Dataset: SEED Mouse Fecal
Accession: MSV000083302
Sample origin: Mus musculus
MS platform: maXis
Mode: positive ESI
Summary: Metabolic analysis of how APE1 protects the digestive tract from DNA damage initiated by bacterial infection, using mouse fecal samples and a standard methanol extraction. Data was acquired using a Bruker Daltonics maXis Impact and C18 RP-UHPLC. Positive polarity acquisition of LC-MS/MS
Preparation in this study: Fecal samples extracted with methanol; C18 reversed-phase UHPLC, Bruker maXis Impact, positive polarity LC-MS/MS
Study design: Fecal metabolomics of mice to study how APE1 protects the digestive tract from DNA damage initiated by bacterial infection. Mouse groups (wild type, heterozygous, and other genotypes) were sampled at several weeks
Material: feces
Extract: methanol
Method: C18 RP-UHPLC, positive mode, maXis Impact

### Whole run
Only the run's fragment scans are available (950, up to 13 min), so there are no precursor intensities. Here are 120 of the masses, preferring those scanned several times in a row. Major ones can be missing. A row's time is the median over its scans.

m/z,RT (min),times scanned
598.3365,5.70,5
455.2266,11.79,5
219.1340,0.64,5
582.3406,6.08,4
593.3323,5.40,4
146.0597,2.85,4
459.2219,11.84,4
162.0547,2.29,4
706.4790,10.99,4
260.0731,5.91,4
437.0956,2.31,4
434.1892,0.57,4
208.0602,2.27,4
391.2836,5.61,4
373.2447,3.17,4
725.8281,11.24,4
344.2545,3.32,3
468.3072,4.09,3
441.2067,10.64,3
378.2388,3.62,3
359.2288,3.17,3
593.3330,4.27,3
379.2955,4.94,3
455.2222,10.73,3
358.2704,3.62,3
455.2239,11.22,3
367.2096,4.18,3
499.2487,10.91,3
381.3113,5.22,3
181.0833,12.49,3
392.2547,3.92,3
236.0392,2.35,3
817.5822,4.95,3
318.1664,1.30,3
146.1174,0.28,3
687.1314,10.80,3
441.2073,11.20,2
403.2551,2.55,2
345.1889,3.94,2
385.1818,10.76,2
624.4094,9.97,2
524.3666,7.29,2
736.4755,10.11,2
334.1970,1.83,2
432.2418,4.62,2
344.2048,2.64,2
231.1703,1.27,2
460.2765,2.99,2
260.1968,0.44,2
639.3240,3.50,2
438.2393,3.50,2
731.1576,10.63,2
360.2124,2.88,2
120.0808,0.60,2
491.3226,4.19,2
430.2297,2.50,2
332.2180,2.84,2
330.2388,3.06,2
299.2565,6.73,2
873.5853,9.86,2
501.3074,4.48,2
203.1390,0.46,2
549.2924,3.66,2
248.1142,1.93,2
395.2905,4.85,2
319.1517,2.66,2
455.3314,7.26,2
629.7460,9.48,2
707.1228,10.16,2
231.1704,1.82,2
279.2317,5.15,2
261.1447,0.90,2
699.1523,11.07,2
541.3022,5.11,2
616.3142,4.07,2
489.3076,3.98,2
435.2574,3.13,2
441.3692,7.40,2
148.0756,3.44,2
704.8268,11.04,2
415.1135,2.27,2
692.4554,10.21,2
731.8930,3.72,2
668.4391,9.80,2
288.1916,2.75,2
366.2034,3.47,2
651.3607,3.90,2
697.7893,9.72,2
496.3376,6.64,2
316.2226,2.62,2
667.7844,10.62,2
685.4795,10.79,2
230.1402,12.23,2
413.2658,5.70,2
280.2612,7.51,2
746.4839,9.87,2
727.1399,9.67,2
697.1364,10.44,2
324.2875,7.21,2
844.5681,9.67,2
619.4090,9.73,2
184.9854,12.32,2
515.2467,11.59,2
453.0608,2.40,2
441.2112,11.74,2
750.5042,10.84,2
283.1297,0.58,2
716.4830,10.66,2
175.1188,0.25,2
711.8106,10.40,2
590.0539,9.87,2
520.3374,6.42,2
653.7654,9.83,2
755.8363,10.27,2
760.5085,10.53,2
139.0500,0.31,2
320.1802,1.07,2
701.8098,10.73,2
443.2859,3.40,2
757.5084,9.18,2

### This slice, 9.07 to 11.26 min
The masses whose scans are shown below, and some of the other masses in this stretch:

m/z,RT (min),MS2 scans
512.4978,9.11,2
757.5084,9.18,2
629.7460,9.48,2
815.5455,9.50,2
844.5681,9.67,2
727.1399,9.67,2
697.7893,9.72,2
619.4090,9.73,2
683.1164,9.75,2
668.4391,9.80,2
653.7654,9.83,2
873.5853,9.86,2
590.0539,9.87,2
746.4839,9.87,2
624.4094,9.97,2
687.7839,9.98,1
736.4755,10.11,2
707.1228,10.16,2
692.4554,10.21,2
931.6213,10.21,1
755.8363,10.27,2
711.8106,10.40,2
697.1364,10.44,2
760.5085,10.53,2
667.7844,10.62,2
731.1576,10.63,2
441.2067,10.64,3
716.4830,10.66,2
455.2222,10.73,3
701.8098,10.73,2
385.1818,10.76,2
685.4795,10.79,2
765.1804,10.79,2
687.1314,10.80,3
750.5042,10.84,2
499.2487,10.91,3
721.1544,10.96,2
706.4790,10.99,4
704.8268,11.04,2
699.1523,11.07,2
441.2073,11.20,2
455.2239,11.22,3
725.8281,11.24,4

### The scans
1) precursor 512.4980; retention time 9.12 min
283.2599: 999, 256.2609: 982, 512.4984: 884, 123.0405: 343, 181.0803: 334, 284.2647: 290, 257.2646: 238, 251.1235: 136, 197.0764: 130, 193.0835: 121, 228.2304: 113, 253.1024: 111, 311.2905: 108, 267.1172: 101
Tentative composition C32H66NO3+. Estimated probability 0.65.

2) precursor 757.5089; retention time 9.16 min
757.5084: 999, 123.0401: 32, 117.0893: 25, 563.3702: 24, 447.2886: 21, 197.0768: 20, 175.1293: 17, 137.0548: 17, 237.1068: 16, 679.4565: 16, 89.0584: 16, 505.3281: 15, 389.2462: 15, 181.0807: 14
Mass differences fit C6H6 to 679.4565. By mass alone: 89.0584 C4H9O2+. Often a marker: 89.0584 (polyethylene glycol unit); isomers are possible. Formula: undetermined. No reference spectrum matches.

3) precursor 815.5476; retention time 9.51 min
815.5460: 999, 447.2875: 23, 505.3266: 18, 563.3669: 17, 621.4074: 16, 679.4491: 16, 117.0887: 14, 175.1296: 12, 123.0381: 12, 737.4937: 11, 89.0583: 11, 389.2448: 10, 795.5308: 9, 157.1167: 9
By mass alone: 89.0583 C4H9O2+. Often a marker: 89.0583 (polyethylene glycol unit); isomers are possible. Formula: undetermined. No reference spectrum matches.

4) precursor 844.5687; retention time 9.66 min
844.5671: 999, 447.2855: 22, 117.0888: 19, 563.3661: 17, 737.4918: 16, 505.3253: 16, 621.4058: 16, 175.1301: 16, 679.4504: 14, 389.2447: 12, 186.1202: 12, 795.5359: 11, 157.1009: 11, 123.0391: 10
By mass alone: 157.1009 C12H13+. Formula: undetermined. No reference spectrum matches.

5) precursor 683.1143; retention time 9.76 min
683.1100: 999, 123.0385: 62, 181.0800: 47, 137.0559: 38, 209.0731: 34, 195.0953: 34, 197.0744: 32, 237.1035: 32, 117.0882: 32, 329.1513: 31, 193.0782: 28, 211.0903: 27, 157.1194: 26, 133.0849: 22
Formula: undetermined. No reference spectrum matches.

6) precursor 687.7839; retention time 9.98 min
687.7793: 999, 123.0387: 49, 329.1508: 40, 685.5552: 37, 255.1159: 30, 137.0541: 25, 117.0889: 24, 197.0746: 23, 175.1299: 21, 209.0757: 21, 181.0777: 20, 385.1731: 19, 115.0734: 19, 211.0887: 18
Formula: undetermined. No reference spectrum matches.

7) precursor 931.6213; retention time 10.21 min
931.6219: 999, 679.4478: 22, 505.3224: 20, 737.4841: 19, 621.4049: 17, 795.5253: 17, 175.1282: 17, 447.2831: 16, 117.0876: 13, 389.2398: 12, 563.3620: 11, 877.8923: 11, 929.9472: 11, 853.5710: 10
Mass differences fit C6H6 to 853.5710. Formula: undetermined. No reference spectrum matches.

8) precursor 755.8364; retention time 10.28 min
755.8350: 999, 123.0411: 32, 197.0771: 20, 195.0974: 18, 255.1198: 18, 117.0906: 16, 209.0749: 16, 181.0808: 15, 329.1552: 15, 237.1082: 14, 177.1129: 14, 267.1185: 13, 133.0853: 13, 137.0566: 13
Formula: undetermined. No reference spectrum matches.

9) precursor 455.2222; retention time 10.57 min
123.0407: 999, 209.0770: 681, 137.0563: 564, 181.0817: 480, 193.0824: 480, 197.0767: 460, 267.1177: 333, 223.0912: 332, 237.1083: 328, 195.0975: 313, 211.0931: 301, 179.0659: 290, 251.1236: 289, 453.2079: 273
C21H36NaO9+; most likely C21H36O9 as [M+Na]+. No structure assigned. A better scan would help confirm this. Estimated probability 0.76.

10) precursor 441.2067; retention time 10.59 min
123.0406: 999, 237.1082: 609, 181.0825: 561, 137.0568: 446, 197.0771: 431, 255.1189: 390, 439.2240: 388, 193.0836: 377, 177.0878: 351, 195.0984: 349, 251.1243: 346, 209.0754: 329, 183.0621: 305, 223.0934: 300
C20H34NaO9+; most likely C20H34O9 as [M+Na]+. No structure assigned. A better scan would help confirm this. Estimated probability 0.76.

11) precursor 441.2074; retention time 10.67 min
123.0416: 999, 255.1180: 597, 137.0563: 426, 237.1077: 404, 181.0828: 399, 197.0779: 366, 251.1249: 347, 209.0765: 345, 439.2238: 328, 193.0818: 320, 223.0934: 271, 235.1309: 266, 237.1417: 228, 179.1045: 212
C20H34NaO9+; most likely C20H34O9 as [M+Na]+. No structure assigned. A better scan would help confirm this. Estimated probability 0.76.

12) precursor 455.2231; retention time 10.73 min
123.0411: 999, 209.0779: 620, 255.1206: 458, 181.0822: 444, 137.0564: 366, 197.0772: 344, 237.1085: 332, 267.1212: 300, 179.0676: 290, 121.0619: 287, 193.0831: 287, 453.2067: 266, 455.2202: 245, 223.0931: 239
C21H36NaO9+; most likely C21H36O9 as [M+Na]+. No structure assigned. A better scan would help confirm this. Estimated probability 0.78.

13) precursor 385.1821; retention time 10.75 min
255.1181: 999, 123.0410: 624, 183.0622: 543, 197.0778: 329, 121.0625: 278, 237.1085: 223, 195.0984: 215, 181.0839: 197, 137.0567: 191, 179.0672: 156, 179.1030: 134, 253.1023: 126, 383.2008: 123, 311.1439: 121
Tentative composition C17H30NaO8+. Estimated probability 0.60.

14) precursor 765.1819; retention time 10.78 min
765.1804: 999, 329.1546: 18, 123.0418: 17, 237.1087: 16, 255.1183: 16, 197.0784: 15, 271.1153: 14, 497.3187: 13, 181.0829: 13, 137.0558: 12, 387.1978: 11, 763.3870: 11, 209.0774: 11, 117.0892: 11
Tentative composition C32H38NaO20+. A better scan would help confirm this. Estimated probability 0.81.

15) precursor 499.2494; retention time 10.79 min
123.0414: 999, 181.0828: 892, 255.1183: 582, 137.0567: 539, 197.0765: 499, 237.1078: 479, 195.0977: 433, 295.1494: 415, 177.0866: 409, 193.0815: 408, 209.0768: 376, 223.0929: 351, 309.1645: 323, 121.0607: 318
Tentative composition C23H40NaO10+. A better scan would help confirm this. Estimated probability 0.72.

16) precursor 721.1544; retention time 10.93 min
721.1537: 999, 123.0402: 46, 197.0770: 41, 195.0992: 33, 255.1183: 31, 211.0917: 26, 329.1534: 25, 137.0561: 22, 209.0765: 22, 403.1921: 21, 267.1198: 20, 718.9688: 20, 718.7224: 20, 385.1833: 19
Ranked ion formulas (unconfirmed): C30H34NaO19+ 0.18. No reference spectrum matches.

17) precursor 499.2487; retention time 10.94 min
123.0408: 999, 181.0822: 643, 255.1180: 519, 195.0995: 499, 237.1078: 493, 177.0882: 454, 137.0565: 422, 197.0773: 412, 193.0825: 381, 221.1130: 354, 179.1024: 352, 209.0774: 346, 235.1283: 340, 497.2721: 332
Tentative composition C23H40NaO10+. A better scan would help confirm this. Estimated probability 0.71.

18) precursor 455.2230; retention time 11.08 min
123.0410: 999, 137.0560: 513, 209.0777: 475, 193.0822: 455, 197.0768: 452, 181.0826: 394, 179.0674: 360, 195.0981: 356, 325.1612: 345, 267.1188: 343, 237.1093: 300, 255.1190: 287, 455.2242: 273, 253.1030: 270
C21H36NaO9+; most likely C21H36O9 as [M+Na]+. No structure assigned. A better scan would help confirm this. Estimated probability 0.76.

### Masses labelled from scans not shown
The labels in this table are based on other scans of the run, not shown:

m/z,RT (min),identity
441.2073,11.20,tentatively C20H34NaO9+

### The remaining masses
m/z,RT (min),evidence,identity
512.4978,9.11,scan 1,tentatively C32H66NO3+
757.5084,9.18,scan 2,unknown
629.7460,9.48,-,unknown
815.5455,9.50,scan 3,unknown
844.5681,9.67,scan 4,unknown
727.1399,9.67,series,"probably an ethoxylated polymer, one of a series 44.026 Da apart in neutral mass"
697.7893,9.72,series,"probably an ethoxylated polymer, one of a series 44.026 Da apart in neutral mass"
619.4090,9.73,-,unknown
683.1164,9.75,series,"probably an ethoxylated polymer, one of a series 44.026 Da apart in neutral mass"
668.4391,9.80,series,"probably an ethoxylated polymer, one of a series 44.026 Da apart in neutral mass"
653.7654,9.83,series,"probably an ethoxylated polymer, one of a series 44.026 Da apart in neutral mass"
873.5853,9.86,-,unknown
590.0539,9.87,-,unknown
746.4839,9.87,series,"probably an ethoxylated polymer, one of a series 44.026 Da apart in neutral mass"
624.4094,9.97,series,"probably an ethoxylated polymer, one of a series 44.026 Da apart in neutral mass"
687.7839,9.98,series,"probably an ethoxylated polymer, one of a series 44.026 Da apart in neutral mass"
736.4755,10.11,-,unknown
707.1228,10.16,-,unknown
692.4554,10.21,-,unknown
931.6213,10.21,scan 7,unknown
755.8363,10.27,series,"probably an ethoxylated polymer, one of a series 44.026 Da apart in neutral mass"
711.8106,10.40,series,"probably an ethoxylated polymer, one of a series 44.026 Da apart in neutral mass"
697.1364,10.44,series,"probably an ethoxylated polymer, one of a series 44.026 Da apart in neutral mass"
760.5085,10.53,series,"probably an ethoxylated polymer, one of a series 44.026 Da apart in neutral mass"
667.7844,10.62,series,"probably an ethoxylated polymer, one of a series 44.026 Da apart in neutral mass"
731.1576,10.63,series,"probably an ethoxylated polymer, one of a series 44.026 Da apart in neutral mass"
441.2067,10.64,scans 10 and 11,probably C20H34O9 [M+Na]+
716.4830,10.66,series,"probably an ethoxylated polymer, one of a series 44.026 Da apart in neutral mass"
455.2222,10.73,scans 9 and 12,probably C21H36O9 [M+Na]+
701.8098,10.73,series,"probably an ethoxylated polymer, one of a series 44.026 Da apart in neutral mass"
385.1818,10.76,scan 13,tentatively C17H30NaO8+
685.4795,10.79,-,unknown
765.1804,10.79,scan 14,"tentatively C32H38NaO20+, in a PEG-type series, so probably a contaminant"
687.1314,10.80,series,"probably an ethoxylated polymer, one of a series 44.026 Da apart in neutral mass"
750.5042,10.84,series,"probably an ethoxylated polymer, one of a series 44.026 Da apart in neutral mass"
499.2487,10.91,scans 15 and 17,tentatively C23H40NaO10+
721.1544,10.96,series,"probably an ethoxylated polymer, one of a series 44.026 Da apart in neutral mass"
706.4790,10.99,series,"probably an ethoxylated polymer, one of a series 44.026 Da apart in neutral mass"
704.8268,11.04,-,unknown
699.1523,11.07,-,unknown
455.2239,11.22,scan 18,probably C21H36O9 [M+Na]+
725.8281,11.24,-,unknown